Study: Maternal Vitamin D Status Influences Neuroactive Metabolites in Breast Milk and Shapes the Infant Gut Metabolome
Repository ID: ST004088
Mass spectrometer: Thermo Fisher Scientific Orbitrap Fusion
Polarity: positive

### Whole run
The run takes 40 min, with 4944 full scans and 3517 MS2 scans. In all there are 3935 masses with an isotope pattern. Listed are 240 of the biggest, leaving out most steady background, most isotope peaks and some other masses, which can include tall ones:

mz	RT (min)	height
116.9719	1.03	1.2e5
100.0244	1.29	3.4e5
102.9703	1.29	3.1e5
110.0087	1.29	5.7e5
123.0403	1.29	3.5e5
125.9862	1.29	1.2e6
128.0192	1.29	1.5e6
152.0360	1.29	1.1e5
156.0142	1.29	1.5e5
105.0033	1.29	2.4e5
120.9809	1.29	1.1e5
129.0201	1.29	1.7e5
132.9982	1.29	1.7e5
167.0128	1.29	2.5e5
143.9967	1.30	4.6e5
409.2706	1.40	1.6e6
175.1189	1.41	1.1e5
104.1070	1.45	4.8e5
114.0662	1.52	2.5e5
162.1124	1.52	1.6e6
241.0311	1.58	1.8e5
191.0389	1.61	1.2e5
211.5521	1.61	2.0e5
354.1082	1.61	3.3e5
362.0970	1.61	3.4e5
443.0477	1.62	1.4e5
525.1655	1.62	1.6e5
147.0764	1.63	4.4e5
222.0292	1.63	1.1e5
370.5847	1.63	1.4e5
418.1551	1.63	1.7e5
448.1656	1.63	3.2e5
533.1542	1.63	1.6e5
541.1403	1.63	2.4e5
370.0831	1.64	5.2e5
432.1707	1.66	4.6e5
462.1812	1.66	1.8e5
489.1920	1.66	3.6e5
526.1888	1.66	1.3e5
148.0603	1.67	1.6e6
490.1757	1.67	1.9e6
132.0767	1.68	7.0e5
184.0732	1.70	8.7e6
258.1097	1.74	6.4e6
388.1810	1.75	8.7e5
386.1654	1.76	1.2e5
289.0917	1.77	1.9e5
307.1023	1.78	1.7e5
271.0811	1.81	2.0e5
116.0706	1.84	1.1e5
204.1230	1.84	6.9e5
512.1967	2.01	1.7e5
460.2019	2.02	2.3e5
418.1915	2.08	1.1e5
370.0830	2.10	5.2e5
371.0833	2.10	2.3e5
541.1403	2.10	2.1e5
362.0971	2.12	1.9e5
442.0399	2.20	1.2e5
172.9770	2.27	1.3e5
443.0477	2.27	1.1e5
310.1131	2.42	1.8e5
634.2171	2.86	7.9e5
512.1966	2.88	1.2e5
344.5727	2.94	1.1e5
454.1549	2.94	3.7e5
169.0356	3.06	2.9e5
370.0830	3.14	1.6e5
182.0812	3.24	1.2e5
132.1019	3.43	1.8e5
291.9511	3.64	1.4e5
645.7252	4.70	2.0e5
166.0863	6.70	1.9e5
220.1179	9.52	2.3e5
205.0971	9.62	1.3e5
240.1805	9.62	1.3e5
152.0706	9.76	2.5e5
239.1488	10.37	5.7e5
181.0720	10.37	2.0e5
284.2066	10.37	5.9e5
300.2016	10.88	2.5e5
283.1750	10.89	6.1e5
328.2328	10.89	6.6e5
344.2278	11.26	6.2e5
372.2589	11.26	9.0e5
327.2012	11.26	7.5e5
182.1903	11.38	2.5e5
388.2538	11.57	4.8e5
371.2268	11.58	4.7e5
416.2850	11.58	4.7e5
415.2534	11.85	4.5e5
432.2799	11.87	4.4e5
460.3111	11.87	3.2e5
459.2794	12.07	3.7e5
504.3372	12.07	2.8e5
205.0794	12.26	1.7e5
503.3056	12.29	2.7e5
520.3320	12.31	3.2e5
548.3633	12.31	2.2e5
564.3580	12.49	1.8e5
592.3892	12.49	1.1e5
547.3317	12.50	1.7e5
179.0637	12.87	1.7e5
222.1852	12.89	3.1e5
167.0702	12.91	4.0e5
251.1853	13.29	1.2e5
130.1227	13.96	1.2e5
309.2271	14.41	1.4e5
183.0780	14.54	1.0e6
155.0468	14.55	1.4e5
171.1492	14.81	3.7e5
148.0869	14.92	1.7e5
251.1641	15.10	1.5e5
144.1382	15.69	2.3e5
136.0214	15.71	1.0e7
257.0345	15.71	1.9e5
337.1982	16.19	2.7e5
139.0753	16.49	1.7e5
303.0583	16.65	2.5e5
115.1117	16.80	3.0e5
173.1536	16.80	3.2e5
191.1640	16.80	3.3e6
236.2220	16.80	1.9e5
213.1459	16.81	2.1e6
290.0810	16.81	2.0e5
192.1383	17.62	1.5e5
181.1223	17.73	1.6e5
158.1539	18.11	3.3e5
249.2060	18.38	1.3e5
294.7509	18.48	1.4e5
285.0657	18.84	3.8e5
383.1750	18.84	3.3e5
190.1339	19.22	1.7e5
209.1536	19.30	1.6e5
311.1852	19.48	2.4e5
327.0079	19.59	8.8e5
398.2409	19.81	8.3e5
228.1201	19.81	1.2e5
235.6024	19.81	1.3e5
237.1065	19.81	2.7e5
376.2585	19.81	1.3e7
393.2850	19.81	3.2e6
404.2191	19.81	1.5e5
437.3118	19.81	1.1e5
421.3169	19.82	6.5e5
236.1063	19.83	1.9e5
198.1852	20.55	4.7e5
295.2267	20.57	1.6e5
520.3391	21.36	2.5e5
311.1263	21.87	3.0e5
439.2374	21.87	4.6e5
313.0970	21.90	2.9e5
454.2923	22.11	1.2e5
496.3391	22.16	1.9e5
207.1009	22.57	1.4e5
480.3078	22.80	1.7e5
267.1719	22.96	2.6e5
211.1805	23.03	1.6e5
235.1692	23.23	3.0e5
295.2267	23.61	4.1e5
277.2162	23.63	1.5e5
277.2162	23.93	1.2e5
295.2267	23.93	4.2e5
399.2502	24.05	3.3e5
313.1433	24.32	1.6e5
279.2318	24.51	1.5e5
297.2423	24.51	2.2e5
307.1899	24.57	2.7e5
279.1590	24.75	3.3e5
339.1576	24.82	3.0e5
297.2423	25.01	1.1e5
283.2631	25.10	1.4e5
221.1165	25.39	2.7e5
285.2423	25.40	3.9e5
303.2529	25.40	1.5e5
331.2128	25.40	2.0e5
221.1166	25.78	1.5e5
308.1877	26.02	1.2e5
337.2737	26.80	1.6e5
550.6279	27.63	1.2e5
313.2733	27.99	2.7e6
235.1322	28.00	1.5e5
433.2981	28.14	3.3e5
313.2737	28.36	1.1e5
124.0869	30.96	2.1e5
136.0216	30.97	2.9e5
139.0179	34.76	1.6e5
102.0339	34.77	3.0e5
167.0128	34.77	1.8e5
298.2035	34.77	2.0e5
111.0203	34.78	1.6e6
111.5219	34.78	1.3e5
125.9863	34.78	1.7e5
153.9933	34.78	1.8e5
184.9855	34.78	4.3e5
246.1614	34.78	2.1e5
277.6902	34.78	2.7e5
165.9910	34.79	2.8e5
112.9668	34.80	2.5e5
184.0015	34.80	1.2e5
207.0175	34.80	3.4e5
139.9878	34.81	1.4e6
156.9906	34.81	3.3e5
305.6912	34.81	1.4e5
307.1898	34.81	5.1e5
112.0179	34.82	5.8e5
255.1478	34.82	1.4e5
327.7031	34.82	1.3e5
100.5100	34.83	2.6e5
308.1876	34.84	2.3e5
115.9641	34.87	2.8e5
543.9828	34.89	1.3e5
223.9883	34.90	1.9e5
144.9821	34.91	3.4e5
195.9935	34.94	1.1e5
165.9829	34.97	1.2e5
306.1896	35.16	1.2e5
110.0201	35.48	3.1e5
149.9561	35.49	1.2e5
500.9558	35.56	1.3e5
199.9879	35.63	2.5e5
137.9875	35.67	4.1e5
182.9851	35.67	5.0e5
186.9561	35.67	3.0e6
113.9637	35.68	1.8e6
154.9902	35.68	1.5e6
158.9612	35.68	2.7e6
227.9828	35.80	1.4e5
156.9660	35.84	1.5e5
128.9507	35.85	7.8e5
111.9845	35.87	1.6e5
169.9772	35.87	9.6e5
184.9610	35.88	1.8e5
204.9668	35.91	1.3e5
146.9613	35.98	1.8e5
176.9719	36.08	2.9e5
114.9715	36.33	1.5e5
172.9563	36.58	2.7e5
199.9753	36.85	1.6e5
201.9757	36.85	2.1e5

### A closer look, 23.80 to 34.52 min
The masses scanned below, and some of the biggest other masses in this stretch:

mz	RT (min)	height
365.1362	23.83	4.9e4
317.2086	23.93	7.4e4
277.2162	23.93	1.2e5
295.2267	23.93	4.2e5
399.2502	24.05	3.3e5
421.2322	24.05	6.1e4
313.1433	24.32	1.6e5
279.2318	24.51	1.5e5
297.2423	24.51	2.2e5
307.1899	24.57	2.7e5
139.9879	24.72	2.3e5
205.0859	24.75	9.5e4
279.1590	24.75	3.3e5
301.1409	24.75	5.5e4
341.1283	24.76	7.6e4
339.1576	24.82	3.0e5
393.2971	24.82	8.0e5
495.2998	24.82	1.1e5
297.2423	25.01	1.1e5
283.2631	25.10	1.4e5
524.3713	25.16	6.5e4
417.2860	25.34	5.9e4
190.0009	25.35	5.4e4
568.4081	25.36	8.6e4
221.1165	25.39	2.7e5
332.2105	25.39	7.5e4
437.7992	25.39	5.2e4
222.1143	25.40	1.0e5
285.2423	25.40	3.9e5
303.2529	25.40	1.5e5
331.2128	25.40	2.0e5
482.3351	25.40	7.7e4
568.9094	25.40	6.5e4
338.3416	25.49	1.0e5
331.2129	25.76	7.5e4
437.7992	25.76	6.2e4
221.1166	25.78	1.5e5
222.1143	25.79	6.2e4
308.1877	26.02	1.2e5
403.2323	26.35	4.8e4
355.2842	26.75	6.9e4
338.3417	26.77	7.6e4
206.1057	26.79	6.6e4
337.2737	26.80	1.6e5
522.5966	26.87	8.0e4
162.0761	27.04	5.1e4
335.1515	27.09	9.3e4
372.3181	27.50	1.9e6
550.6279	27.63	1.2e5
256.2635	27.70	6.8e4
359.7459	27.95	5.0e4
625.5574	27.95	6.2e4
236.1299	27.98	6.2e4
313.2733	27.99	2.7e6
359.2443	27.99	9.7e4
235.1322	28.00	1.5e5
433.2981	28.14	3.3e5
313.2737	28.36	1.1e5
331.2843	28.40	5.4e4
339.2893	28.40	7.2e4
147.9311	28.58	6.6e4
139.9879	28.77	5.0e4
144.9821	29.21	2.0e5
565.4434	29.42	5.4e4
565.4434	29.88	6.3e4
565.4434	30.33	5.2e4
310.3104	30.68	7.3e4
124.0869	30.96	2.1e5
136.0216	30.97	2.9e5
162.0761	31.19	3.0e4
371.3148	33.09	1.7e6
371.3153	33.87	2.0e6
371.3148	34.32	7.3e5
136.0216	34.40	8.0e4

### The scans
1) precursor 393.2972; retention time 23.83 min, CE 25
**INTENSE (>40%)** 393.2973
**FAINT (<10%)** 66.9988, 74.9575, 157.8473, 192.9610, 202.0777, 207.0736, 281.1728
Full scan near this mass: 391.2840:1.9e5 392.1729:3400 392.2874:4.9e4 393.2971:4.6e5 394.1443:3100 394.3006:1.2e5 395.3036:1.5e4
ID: The ion is C22H42NaO4+. A better scan would help confirm this.

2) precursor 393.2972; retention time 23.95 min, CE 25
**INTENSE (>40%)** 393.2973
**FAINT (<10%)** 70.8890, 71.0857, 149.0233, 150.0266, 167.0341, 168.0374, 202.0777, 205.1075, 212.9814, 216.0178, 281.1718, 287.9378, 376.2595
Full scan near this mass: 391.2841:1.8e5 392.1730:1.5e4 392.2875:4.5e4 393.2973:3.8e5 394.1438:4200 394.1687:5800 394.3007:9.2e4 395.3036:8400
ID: The ion is C22H42NaO4+.

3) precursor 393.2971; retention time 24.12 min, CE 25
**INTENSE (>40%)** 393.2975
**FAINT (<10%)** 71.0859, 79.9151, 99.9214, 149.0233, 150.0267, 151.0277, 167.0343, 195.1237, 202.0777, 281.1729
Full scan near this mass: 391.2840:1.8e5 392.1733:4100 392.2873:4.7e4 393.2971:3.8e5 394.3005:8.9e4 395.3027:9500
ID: The ion is C22H42NaO4+.

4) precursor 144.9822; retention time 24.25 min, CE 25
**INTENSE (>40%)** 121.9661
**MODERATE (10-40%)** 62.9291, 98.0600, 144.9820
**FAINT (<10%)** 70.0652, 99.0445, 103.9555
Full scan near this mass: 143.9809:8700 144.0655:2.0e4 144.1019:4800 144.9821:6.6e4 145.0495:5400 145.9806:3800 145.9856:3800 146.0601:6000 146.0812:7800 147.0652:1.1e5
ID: Reads as inorganic or metal-containing ion. Estimated probability 0.80.

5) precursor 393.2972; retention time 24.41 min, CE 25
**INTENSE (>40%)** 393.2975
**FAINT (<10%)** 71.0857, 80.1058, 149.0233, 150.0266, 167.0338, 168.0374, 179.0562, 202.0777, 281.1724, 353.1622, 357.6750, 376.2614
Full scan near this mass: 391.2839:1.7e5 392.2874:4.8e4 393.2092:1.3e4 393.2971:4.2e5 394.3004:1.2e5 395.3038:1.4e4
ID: The ion is C22H42NaO4+. A better scan would help confirm this.

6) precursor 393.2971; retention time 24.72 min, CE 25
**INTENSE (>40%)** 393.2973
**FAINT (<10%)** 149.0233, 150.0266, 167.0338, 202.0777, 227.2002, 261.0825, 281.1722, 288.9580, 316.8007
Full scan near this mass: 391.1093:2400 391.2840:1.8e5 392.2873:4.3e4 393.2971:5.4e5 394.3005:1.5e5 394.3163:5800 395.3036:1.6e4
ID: The ion is C22H42NaO4+.

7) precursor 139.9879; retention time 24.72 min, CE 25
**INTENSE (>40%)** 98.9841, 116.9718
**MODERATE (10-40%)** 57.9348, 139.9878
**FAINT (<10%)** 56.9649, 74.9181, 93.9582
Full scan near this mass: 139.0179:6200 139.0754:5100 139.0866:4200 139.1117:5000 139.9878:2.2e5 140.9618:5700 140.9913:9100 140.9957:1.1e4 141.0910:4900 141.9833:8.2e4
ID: Reads as inorganic or metal-containing ion. Estimated probability 0.80.

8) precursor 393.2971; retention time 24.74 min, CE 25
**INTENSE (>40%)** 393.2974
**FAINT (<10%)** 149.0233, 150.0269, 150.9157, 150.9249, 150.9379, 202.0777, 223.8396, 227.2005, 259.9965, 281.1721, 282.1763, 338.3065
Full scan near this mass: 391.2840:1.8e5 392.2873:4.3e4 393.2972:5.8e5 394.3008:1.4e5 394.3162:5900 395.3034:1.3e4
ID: Ion C22H42NaO4+, likely [M+Na]+ of C22H42O4; structure open. A better scan would help confirm this. Estimated probability 0.92.
Fragment ions: 393.2974 precursor | 281.1721 C14H26NaO4+ (loss of C8H16) | 227.2005 C14H27O2+ (loss of C8H15NaO2)

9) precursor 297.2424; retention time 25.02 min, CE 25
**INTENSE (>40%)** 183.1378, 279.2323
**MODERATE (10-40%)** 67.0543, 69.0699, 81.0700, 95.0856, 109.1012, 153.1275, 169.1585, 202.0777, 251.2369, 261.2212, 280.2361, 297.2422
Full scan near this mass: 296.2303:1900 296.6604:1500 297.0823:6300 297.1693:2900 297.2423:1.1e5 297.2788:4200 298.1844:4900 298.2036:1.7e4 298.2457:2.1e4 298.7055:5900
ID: The ion is C18H33O3+. Estimated probability 1.00.
Fragment ions: 297.2422 precursor | 279.2323 C18H31O2+ (loss of H2O) | 261.2212 C18H29O+ (loss of 2 H2O) | 251.2369 C17H31O+ (loss of CH2O2) | 183.1378 C11H19O2+ (loss of C7H14O) | 169.1585 C11H21O+ (loss of C7H12O2) | 153.1275 C10H17O+ (loss of C8H16O2) | 109.1012 C8H13+ (loss of C10H20O3) | 95.0856 C7H11+ | 81.0700 C6H9+ | 69.0699 C5H9+ | 67.0543 C5H7+

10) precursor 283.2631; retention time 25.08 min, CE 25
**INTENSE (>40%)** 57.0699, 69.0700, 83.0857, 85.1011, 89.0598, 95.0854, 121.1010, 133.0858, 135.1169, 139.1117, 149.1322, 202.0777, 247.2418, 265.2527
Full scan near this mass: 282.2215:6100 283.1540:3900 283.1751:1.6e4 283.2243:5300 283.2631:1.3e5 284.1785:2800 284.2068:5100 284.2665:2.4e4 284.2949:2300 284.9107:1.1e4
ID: Ion C18H35O2+, likely [M+H]+ of C18H34O2; structure open. Estimated probability 0.94.
Fragment ions: 265.2527 C18H33O+ (loss of H2O) | 247.2418 C18H31+ (loss of 2 H2O) | 149.1322 C11H17+ | 139.1117 C9H15O+ (loss of C9H20O) | 135.1169 C10H15+ | 121.1010 C9H13+ | 95.0854 C7H11+ (loss of C11H24O2) | 85.1011 C6H13+ (loss of C12H22O2) | 83.0857 C6H11+ | 69.0700 C5H9+ | 57.0699 C4H9+

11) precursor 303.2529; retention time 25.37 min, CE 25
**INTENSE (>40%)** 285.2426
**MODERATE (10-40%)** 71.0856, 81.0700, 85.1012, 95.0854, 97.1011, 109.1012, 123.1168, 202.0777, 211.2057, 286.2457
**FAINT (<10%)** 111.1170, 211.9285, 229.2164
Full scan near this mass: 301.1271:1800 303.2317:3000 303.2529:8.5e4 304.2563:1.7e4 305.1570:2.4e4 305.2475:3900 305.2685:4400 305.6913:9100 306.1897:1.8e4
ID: C17H34O4, [M+H]+: MG 14:0 or an isomer (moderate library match).
Fragment ions: 285.2426 C17H33O3+ (loss of H2O) | 229.2164 C14H29O2+ (loss of C3H6O2) | 211.2057 C14H27O+ (loss of C3H8O3) | 123.1168 C9H15+ | 111.1170 C8H15+ (loss of C9H20O4) | 109.1012 C8H13+ | 97.1011 C7H13+ | 95.0854 C7H11+ | 85.1012 C6H13+ | 81.0700 C6H9+ | 71.0856 C5H11+

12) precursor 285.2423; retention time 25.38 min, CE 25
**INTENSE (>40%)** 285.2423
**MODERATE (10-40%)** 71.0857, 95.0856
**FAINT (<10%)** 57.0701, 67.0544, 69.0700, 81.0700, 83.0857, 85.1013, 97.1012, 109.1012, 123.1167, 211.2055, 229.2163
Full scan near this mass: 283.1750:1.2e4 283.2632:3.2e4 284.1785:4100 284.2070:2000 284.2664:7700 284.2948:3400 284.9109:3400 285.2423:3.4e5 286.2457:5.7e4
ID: Comes out with scan 11, and together they fit one molecule, C17H34O4, as [M+H]+ there and [M+H-H2O]+ here. That would make the ion C17H33O3+.
Fragment ions: 285.2423 precursor | 229.2163 C14H29O2+ (loss of C3H4O) | 211.2055 C14H27O+ (loss of C3H6O2) | 123.1167 C9H15+ (loss of C8H18O3) | 109.1012 C8H13+ (loss of C9H20O3) | 97.1012 C7H13+ (loss of C10H20O3) | 95.0856 C7H11+ (loss of C10H22O3) | 85.1013 C6H13+ | 83.0857 C6H11+ | 81.0700 C6H9+ | 71.0857 C5H11+ | 69.0700 C5H9+ | 67.0544 C5H7+ | 57.0701 C4H9+

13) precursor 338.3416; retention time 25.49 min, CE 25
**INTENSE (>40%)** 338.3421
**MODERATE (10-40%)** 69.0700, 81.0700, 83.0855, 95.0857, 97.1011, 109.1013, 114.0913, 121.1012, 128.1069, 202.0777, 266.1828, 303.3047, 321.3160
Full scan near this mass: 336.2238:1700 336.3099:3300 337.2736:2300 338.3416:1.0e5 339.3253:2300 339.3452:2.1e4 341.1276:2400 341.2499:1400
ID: Lipid FA 22:1 amide (C22H43NO, [M+H]+); chains and positions are not fixed. Estimated probability 0.93.
Fragment ions: 338.3421 precursor | 321.3160 C22H41O+ (loss of NH3) | 303.3047 C22H39+ (loss of H2O + NH3) | 128.1069 C7H14NO+ | 121.1012 C9H13+ | 114.0913 C6H12NO+ | 109.1013 C8H13+ | 97.1011 C7H13+ | 95.0857 C7H11+ | 83.0855 C6H11+ | 81.0700 C6H9+ | 69.0700 C5H9+

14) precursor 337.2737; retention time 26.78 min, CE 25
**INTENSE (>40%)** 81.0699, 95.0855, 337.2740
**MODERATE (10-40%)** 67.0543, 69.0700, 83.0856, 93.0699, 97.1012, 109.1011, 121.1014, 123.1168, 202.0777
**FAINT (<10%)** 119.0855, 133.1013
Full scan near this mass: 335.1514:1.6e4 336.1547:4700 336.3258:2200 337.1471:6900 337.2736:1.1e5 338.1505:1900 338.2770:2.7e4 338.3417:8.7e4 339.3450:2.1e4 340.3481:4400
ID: The ion is C21H37O3+. Estimated probability 0.99.
Fragment ions: 337.2740 precursor | 133.1013 C10H13+ | 123.1168 C9H15+ | 121.1014 C9H13+ | 119.0855 C9H11+ | 109.1011 C8H13+ | 97.1012 C7H13+ | 95.0855 C7H11+ | 93.0699 C7H9+ | 83.0856 C6H11+ | 81.0699 C6H9+ | 69.0700 C5H9+ | 67.0543 C5H7+

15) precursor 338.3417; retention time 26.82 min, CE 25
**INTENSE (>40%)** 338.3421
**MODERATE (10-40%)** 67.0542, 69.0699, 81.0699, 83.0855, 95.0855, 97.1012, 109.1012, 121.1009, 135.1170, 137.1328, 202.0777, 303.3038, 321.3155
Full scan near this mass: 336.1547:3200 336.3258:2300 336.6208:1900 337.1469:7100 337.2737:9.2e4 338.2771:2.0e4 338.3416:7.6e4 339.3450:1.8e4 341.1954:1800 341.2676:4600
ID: Ion C22H44NO+, likely [M+H]+ of C22H43NO; structure open. Estimated probability 0.92. Class: Fatty Acyls.
Fragment ions: 338.3421 precursor | 321.3155 C22H41O+ (loss of NH3) | 303.3038 C22H39+ (loss of H2O + NH3) | 137.1328 C10H17+ | 135.1170 C10H15+ | 121.1009 C9H13+ | 109.1012 C8H13+ | 97.1012 C7H13+ | 95.0855 C7H11+ | 83.0855 C6H11+ | 81.0699 C6H9+ | 69.0699 C5H9+ | 67.0542 C5H7+

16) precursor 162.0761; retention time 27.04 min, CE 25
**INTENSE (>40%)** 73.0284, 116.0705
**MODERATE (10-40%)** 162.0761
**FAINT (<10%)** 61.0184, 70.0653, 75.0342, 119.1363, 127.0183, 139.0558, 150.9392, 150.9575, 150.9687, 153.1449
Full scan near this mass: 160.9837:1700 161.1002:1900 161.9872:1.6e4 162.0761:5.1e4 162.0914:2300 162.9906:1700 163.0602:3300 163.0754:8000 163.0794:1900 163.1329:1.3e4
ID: Tentative composition C6H12NO4+. This spectrum alone may not be enough to confirm it. Estimated probability 0.84.
Fragment ions: 162.0761 precursor | 116.0705 C5H10NO2+ (loss of CH2O2) | 73.0284 C3H5O2+ (loss of C3H7NO2) | 70.0653 C4H8N+ (loss of C2H4O4)

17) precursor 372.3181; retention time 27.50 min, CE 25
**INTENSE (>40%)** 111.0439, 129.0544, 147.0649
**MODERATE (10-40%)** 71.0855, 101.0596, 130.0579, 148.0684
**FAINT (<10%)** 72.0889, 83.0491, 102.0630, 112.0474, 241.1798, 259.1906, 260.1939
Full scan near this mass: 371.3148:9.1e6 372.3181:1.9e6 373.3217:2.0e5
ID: Likely Di(2-ethylhexyl) adipate, CCCCC(CC)COC(=O)CCCCC(=O)OCC(CC)CCCC (C22H42O4, [M+H]+). Estimated probability 0.81. Class: Fatty Acyls. What was isolated is the M+1 isotope of that ion.

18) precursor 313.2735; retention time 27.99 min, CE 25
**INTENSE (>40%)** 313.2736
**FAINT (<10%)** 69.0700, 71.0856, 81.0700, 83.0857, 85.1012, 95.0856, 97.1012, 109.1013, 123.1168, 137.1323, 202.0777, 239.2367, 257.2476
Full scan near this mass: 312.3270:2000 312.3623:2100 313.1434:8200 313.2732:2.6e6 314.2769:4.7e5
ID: The ion is C19H37O3+. Estimated probability 1.00. Class: Glycerolipids.
Fragment ions: 313.2736 precursor | 257.2476 C16H33O2+ (loss of C3H4O) | 239.2367 C16H31O+ (loss of C3H6O2) | 137.1323 C10H17+ (loss of C9H20O3) | 123.1168 C9H15+ (loss of C10H22O3) | 109.1013 C8H13+ | 97.1012 C7H13+ | 95.0856 C7H11+ | 85.1012 C6H13+ | 83.0857 C6H11+ | 81.0700 C6H9+ | 71.0856 C5H11+ | 69.0700 C5H9+

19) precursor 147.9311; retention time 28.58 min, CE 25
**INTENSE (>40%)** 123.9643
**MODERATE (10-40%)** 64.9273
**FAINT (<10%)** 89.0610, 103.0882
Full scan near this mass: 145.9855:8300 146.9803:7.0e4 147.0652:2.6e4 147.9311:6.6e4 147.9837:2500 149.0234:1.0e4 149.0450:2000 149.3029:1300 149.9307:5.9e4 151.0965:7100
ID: Reads as inorganic or metal-containing ion. Estimated probability 0.65.

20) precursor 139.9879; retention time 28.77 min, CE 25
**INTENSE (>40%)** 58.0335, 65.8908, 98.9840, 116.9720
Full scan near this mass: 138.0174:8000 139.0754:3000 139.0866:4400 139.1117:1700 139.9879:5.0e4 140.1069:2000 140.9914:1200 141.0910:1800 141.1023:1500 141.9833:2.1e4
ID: Reads as inorganic or metal-containing ion. Estimated probability 0.65.

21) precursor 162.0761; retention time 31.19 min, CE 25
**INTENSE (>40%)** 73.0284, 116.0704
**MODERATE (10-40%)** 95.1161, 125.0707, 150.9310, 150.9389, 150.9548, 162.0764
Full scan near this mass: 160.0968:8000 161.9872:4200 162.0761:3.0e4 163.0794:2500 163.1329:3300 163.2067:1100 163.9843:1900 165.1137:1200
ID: The ion is C6H12NO4+. A better scan would help confirm this. Estimated probability 0.97.
Fragment ions: 162.0764 precursor | 116.0704 C5H10NO2+ (loss of CH2O2) | 73.0284 C3H5O2+ (loss of C3H7NO2)

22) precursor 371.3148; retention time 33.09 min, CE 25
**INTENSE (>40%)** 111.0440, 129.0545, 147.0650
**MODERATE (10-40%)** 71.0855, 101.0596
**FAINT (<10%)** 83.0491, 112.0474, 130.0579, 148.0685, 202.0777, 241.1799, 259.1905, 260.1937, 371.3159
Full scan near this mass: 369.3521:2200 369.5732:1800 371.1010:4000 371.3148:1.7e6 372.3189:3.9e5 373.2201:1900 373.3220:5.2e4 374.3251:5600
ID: Level 2: Di(2-ethylhexyl) adipate | C22H42O4 | [M+H]+ | CCCCC(CC)COC(=O)CCCCC(=O)OCC(CC)CCCC.
Fragment ions: 371.3159 precursor | 259.1905 C14H27O4+ (*OC(=O)CCCCC(=O)OCC(CC)CCCC) | 241.1799 C14H25O3+ (*C(=O)CCCCC(=O)OCC(CC)CCCC) | 147.0650 C6H11O4+ | 129.0545 C6H9O3+ | 111.0440 C6H7O2+ | 101.0596 C5H9O2+ | 71.0855 C5H11+

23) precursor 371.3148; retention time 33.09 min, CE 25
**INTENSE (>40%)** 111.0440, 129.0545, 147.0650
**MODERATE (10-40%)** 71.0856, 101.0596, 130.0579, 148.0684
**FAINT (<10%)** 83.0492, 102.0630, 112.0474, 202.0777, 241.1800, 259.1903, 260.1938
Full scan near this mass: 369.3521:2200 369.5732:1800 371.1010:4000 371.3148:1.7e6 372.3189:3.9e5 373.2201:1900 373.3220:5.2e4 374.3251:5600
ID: Tentative: Di(2-ethylhexyl) adipate (C22H42O4, [M+H]+), CCCCC(CC)COC(=O)CCCCC(=O)OCC(CC)CCCC, or a close isomer. Class: Lipids and lipid-like molecules > Fatty Acyls.
Fragment ions: 259.1903 C14H27O4+ (loss of C8H16) | 241.1800 C14H25O3+ (loss of C8H18O) | 147.0650 C6H11O4+ | 129.0545 C6H9O3+ | 111.0440 C6H7O2+ | 101.0596 C5H9O2+ | 83.0492 C5H7O+ | 71.0856 C5H11+

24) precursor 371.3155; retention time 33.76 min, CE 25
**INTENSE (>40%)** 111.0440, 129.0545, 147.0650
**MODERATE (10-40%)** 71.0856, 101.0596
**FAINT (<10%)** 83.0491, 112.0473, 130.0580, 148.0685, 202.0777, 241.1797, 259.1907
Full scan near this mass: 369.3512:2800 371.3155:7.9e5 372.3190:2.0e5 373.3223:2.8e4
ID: Di(2-ethylhexyl) adipate, C22H42O4, [M+H]+, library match (level 2). SMILES CCCCC(CC)COC(=O)CCCCC(=O)OCC(CC)CCCC.
Fragment ions: 259.1907 C14H27O4+ (*OC(=O)CCCCC(=O)OCC(CC)CCCC) | 241.1797 C14H25O3+ (*C(=O)CCCCC(=O)OCC(CC)CCCC) | 147.0650 C6H11O4+ | 129.0545 C6H9O3+ | 111.0440 C6H7O2+ | 101.0596 C5H9O2+ | 83.0491 C5H7O+ | 71.0856 C5H11+

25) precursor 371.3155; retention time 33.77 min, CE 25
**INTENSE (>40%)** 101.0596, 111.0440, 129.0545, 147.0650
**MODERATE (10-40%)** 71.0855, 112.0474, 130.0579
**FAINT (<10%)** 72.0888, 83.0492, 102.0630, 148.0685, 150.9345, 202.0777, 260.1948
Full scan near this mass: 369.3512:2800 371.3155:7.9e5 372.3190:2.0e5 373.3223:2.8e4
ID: C22H42O4, [M+H]+: Di(2-ethylhexyl) adipate or an isomer (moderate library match). CCCCC(CC)COC(=O)CCCCC(=O)OCC(CC)CCCC.
Fragment ions: 147.0650 C6H11O4+ | 129.0545 C6H9O3+ | 111.0440 C6H7O2+ | 101.0596 C5H9O2+ | 83.0492 C5H7O+ | 71.0855 C5H11+

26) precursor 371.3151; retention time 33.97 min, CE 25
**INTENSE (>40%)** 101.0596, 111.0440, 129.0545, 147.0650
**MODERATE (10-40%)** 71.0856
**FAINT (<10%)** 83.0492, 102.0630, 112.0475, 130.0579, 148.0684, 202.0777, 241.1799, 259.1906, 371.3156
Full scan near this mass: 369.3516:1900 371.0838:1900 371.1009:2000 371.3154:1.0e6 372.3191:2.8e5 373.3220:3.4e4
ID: C22H42O4, seen as [M+H]+. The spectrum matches Di(2-ethylhexyl) adipate, CCCCC(CC)COC(=O)CCCCC(=O)OCC(CC)CCCC (MSI level 2).
Fragment ions: 371.3156 precursor | 259.1906 C14H27O4+ (*OC(=O)CCCCC(=O)OCC(CC)CCCC) | 241.1799 C14H25O3+ (*C(=O)CCCCC(=O)OCC(CC)CCCC) | 147.0650 C6H11O4+ | 129.0545 C6H9O3+ | 111.0440 C6H7O2+ | 101.0596 C5H9O2+ | 83.0492 C5H7O+ | 71.0856 C5H11+

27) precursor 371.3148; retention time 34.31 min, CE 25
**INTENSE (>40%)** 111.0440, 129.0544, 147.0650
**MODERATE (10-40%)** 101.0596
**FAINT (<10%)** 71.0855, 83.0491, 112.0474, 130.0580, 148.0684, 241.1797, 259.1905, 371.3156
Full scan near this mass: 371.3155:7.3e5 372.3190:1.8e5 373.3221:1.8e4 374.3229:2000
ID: Putatively Di(2-ethylhexyl) adipate (C22H42O4, [M+H]+): CCCCC(CC)COC(=O)CCCCC(=O)OCC(CC)CCCC.
Fragment ions: 371.3156 precursor | 259.1905 C14H27O4+ (*OC(=O)CCCCC(=O)OCC(CC)CCCC) | 241.1797 C14H25O3+ (*C(=O)CCCCC(=O)OCC(CC)CCCC) | 147.0650 C6H11O4+ | 129.0544 C6H9O3+ | 111.0440 C6H7O2+ | 101.0596 C5H9O2+ | 71.0855 C5H11+

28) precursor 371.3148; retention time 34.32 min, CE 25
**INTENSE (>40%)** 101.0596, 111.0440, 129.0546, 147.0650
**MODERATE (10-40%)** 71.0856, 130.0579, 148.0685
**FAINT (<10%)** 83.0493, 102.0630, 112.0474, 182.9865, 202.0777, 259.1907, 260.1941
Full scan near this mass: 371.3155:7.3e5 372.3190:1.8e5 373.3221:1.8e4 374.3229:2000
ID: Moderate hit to Di(2-ethylhexyl) adipate, CCCCC(CC)COC(=O)CCCCC(=O)OCC(CC)CCCC; C22H42O4 as [M+H]+. The formula is firmer than the structure. Belongs to Lipids and lipid-like molecules > Fatty Acyls.
Fragment ions: 259.1907 C14H27O4+ (loss of C8H16) | 147.0650 C6H11O4+ | 129.0546 C6H9O3+ | 111.0440 C6H7O2+ | 101.0596 C5H9O2+ | 83.0493 C5H7O+ | 71.0856 C5H11+

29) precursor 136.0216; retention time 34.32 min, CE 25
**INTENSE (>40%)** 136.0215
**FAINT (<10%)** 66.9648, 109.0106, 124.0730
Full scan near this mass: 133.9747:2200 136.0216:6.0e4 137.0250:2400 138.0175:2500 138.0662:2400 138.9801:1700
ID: The ion is C7H6NS+. Estimated probability 0.92.
Fragment ions: 136.0215 precursor | 109.0106 C6H5S+ (loss of HCN)

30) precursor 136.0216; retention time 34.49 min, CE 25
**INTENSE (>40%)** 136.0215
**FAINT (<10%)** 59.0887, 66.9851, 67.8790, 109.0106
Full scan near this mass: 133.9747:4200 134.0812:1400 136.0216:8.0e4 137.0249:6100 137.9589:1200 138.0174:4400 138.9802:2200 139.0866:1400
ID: The ion is C7H6NS+. Estimated probability 0.92.
Fragment ions: 136.0215 precursor | 109.0106 C6H5S+ (loss of HCN)

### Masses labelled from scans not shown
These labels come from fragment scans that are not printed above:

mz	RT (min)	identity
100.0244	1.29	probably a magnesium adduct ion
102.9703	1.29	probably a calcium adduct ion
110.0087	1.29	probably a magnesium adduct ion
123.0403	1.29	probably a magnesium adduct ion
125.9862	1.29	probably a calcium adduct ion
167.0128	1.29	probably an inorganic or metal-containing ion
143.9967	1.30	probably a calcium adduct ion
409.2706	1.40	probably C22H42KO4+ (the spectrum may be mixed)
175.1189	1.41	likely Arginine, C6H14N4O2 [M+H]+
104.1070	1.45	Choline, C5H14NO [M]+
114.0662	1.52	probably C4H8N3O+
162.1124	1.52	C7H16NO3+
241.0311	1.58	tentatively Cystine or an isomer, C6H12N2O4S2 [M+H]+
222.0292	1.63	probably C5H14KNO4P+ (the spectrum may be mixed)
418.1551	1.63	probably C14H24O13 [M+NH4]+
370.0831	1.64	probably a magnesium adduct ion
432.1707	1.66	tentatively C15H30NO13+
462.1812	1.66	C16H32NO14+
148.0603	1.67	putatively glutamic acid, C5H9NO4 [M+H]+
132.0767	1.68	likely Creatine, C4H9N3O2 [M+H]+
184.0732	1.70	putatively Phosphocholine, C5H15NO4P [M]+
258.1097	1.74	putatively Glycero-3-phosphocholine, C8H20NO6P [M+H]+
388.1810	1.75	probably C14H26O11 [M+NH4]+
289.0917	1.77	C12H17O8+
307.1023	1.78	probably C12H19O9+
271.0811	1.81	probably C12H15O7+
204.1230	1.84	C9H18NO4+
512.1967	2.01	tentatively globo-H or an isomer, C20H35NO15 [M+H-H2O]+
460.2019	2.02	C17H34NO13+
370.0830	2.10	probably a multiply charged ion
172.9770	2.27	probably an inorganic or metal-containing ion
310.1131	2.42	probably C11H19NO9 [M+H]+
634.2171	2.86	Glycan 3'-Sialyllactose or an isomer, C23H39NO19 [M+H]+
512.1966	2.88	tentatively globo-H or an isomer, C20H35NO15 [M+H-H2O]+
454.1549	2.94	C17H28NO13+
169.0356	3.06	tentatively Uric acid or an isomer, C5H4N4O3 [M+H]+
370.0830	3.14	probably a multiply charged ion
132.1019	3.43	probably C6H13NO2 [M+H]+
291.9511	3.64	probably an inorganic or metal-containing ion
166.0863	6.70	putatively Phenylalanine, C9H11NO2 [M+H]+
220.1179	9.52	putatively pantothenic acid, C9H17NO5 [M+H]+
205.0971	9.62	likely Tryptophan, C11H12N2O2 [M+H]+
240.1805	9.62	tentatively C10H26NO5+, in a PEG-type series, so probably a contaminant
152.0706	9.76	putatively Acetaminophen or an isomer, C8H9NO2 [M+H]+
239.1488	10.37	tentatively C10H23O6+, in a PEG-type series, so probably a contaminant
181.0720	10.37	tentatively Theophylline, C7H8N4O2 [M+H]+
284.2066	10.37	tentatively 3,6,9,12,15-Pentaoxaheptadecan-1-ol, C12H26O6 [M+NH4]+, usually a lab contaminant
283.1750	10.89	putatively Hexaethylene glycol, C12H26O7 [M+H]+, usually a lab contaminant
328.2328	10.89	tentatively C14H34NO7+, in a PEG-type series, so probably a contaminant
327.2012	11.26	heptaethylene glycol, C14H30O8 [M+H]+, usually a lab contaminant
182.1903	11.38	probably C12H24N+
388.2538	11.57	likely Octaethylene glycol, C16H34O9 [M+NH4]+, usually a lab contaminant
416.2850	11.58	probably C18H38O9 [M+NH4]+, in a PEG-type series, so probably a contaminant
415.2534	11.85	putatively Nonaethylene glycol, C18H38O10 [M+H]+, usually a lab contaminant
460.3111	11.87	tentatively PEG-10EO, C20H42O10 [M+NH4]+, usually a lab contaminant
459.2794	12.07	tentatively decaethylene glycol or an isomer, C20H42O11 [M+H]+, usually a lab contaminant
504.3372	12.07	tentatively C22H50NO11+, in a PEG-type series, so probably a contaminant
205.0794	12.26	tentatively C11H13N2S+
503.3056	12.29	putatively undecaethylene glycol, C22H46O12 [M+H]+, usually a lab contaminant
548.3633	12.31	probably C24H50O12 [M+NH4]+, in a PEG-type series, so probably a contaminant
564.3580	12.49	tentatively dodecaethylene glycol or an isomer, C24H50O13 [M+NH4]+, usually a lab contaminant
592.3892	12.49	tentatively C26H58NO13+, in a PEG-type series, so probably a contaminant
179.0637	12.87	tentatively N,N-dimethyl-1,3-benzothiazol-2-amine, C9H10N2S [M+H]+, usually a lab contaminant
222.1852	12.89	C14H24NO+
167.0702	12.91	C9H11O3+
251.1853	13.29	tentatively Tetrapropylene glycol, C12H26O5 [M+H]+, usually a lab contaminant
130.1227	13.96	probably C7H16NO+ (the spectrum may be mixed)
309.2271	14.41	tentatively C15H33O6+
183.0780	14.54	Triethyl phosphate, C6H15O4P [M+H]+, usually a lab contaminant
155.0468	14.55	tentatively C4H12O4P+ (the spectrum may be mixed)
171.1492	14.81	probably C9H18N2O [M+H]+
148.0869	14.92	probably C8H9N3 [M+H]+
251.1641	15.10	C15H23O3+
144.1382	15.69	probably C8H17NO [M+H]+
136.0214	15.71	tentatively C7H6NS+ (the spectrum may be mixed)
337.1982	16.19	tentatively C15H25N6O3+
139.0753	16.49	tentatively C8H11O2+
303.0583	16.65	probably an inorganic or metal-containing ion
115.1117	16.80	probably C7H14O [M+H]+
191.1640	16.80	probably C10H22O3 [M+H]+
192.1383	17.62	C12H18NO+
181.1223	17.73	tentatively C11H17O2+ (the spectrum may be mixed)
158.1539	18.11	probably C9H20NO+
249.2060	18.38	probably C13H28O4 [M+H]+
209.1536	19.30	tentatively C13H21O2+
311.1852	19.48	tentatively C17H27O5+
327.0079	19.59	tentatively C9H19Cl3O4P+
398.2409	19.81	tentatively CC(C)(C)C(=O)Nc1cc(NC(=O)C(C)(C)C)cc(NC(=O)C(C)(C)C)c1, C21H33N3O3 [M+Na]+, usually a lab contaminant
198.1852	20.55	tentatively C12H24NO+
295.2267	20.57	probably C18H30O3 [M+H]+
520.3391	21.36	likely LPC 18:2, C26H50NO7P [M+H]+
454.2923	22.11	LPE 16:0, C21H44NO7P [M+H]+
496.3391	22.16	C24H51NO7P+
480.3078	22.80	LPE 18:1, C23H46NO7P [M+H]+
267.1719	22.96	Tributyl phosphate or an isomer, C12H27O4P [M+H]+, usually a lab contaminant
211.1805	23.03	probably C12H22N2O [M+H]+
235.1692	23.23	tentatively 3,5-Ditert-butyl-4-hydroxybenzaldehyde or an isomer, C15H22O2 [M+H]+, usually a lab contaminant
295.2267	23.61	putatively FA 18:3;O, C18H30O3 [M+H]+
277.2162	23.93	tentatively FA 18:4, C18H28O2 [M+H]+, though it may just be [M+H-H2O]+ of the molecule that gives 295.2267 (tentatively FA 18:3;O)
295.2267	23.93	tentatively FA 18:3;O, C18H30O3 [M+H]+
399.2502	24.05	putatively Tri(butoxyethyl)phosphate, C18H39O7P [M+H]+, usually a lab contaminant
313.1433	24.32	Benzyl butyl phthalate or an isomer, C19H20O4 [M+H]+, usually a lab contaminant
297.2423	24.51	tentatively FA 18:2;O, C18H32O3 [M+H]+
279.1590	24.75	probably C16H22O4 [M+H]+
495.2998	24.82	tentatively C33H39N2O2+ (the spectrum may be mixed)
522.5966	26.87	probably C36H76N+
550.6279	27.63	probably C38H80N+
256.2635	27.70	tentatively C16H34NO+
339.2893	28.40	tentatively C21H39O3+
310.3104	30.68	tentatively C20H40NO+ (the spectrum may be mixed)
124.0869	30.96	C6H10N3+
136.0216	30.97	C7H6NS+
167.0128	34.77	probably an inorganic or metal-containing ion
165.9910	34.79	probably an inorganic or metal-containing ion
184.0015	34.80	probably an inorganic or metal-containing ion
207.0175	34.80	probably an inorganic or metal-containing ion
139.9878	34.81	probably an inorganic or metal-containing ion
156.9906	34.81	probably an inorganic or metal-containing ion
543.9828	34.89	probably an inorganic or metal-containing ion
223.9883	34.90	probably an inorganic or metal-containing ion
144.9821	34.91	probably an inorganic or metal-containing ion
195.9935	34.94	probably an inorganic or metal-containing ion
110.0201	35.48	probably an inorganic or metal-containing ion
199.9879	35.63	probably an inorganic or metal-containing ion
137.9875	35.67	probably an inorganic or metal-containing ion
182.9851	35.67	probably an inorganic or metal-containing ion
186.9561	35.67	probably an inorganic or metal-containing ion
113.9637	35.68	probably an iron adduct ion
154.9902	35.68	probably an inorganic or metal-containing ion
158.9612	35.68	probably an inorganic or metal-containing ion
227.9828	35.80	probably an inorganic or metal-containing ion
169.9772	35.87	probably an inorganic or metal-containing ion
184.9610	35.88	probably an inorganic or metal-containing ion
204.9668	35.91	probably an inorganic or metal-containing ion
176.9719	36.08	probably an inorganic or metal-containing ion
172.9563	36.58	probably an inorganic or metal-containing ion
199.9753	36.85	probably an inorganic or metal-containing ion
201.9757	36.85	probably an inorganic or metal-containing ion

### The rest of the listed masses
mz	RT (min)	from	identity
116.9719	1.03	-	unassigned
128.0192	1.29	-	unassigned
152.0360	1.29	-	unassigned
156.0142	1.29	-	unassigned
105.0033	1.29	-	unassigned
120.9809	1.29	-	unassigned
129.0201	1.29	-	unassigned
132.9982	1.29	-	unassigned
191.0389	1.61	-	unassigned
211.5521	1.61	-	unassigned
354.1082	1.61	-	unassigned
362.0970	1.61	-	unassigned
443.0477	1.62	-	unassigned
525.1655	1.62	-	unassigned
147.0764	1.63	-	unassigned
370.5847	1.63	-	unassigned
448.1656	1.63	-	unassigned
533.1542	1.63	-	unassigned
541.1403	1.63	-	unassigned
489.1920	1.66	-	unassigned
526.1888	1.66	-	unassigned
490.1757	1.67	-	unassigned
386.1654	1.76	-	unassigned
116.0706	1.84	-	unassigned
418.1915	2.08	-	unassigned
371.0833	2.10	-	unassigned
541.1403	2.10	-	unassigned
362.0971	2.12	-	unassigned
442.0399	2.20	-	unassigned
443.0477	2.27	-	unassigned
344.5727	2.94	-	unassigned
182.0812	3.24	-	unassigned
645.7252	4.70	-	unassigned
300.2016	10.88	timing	probably [M+NH4]+ of the molecule that gives 283.1750 (putatively Hexaethylene glycol), usually a lab contaminant
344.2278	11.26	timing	probably [M+NH4]+ of the molecule that gives 327.2012 (heptaethylene glycol), usually a lab contaminant
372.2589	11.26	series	probably an ethoxylated polymer, one of a series with steps of C2H4O
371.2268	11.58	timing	probably [M+H]+ of the molecule that gives 388.2538 (likely Octaethylene glycol), usually a lab contaminant
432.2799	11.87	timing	probably [M+NH4]+ of the molecule that gives 415.2534 (putatively Nonaethylene glycol), usually a lab contaminant
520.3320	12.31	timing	probably [M+NH4]+ of the molecule that gives 503.3056 (putatively undecaethylene glycol), usually a lab contaminant
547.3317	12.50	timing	probably [M+H]+ of the molecule that gives 564.3580 (tentatively dodecaethylene glycol or an isomer), usually a lab contaminant
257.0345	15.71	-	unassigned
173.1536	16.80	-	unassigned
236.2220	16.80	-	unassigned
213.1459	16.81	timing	probably [M+Na]+ of the molecule that gives 191.1640 (C10H22O3)
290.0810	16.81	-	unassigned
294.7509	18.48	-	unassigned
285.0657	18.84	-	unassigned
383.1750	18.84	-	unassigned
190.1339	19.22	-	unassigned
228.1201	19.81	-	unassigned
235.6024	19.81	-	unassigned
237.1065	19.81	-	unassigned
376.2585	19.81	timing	probably [M+H]+ of the molecule that gives 398.2409 (C21H33N3O3), usually a lab contaminant
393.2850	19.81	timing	probably [M+NH4]+ of the molecule that gives 398.2409 (C21H33N3O3), usually a lab contaminant
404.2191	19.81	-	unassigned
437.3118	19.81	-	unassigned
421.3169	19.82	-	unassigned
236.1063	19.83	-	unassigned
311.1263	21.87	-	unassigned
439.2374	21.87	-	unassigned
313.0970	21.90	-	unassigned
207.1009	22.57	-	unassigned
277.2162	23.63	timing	probably [M+H-H2O]+ of the molecule that gives 295.2267 (putatively FA 18:3;O)
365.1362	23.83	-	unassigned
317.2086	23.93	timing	probably [M+Na]+ of the molecule that gives 295.2267 (tentatively FA 18:3;O)
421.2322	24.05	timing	probably [M+Na]+ of the molecule that gives 399.2502 (putatively Tri(butoxyethyl)phosphate), usually a lab contaminant
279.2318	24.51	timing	probably [M+H-H2O]+ of the molecule that gives 297.2423 (tentatively FA 18:2;O)
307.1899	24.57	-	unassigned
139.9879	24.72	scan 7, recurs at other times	probably an inorganic or metal-containing ion (perhaps background, or a peak's tail)
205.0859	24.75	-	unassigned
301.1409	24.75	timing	probably [M+Na]+ of the molecule that gives 279.1590 (C16H22O4)
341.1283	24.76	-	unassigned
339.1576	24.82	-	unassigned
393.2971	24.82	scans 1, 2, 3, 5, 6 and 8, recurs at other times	probably C22H42O4 [M+Na]+ (perhaps background, or a peak's tail)
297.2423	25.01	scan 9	C18H33O3+
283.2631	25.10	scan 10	probably C18H34O2 [M+H]+
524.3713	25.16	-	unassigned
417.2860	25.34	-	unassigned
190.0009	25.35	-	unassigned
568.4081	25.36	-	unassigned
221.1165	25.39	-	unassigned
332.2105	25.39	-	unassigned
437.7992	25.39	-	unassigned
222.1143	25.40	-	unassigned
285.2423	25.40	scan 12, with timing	probably [M+H-H2O]+ of the molecule that gives 303.2529 (tentatively MG 14:0 or an isomer)
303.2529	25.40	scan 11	tentatively MG 14:0 or an isomer, C17H34O4 [M+H]+
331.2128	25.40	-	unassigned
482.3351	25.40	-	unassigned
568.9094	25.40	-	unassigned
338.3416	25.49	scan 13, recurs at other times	FA 22:1 amide, C22H43NO [M+H]+, usually a lab contaminant (perhaps background, or a peak's tail)
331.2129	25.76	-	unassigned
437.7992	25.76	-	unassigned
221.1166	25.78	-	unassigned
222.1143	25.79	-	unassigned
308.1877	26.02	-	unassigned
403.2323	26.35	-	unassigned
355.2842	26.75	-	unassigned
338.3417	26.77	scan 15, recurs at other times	probably C22H43NO [M+H]+ (perhaps background, or a peak's tail)
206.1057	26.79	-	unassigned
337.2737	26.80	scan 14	C21H37O3+
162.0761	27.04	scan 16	tentatively C6H12NO4+
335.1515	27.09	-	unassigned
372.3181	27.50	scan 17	perhaps an isotope peak of C22H43O4+
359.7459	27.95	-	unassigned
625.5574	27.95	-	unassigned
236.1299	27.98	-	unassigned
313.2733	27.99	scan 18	C19H37O3+
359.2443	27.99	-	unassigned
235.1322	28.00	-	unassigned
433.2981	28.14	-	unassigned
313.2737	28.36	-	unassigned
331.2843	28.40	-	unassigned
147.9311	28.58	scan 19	probably an inorganic or metal-containing ion
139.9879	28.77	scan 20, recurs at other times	probably an inorganic or metal-containing ion (perhaps background, or a peak's tail)
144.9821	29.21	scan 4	probably an inorganic or metal-containing ion
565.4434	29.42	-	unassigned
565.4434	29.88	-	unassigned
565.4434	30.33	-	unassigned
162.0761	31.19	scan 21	probably C6H12NO4+
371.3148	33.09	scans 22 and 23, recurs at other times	putatively Di(2-ethylhexyl) adipate, C22H42O4 [M+H]+, usually a lab contaminant (perhaps background, or a peak's tail)
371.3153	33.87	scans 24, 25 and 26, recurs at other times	putatively Di(2-ethylhexyl) adipate, C22H42O4 [M+H]+, usually a lab contaminant (perhaps background, or a peak's tail)
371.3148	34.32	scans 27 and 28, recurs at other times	putatively Di(2-ethylhexyl) adipate, C22H42O4 [M+H]+, usually a lab contaminant (perhaps background, or a peak's tail)
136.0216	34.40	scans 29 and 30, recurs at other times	C7H6NS+ (perhaps background, or a peak's tail)
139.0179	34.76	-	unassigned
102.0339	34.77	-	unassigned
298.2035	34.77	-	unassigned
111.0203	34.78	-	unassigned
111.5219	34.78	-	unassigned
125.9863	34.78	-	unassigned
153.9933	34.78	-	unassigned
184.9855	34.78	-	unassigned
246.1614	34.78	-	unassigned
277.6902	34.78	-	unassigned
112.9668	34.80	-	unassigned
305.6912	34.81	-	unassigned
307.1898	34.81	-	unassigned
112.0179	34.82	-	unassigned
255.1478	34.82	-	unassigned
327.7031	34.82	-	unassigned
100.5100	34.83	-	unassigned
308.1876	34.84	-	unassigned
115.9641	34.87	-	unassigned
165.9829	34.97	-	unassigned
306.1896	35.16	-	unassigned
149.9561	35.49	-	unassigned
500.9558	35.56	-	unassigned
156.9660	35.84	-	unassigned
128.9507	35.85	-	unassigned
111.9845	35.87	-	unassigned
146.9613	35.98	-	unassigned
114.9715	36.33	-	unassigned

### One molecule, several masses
- At 10.89 min, 2 masses probably come from one molecule, putatively Hexaethylene glycol (C12H26O7), usually a lab contaminant: 283.1750 [M+H]+ and 300.2016 [M+NH4]+.
- At 11.26 min, 2 masses probably come from one molecule, heptaethylene glycol (C14H30O8), usually a lab contaminant: 327.2012 [M+H]+ and 344.2278 [M+NH4]+.
- At 11.57 min, 2 masses probably come from one molecule, likely Octaethylene glycol (C16H34O9), usually a lab contaminant: 388.2538 [M+NH4]+ and 371.2268 [M+H]+.
- At 11.85 min, 2 masses probably come from one molecule, putatively Nonaethylene glycol (C18H38O10), usually a lab contaminant: 415.2534 [M+H]+ and 432.2799 [M+NH4]+.
- At 12.29 min, 2 masses probably come from one molecule, putatively undecaethylene glycol (C22H46O12), usually a lab contaminant: 503.3056 [M+H]+ and 520.3320 [M+NH4]+.
- At 12.49 min, 2 masses probably come from one molecule, tentatively dodecaethylene glycol or an isomer (C24H50O13), usually a lab contaminant: 564.3580 [M+NH4]+ and 547.3317 [M+H]+.
- At 16.80 min, 2 masses probably come from one molecule, C10H22O3: 191.1640 [M+H]+ and 213.1459 [M+Na]+.
- At 19.81 min, 3 masses probably come from one molecule, tentatively CC(C)(C)C(=O)Nc1cc(NC(=O)C(C)(C)C)cc(NC(=O)C(C)(C)C)c1 (C21H33N3O3), usually a lab contaminant: 398.2409 [M+Na]+, 376.2585 [M+H]+ and 393.2850 [M+NH4]+.
- At 23.61 min, 2 masses probably come from one molecule, putatively FA 18:3;O (C18H30O3): 295.2267 [M+H]+ and 277.2162 [M+H-H2O]+.
- At 23.93 min, 2 masses probably come from one molecule, tentatively FA 18:3;O (C18H30O3): 295.2267 [M+H]+ and 317.2086 [M+Na]+.
- At 24.05 min, 2 masses probably come from one molecule, putatively Tri(butoxyethyl)phosphate (C18H39O7P), usually a lab contaminant: 399.2502 [M+H]+ and 421.2322 [M+Na]+.
- At 24.51 min, 2 masses probably come from one molecule, tentatively FA 18:2;O (C18H32O3): 297.2423 [M+H]+ and 279.2318 [M+H-H2O]+.
- At 24.75 min, 2 masses probably come from one molecule, C16H22O4: 279.1590 [M+H]+ and 301.1409 [M+Na]+.
- At 25.40 min, 2 masses probably come from one molecule, tentatively MG 14:0 or an isomer (C17H34O4): 303.2529 [M+H]+ and 285.2423 [M+H-H2O]+.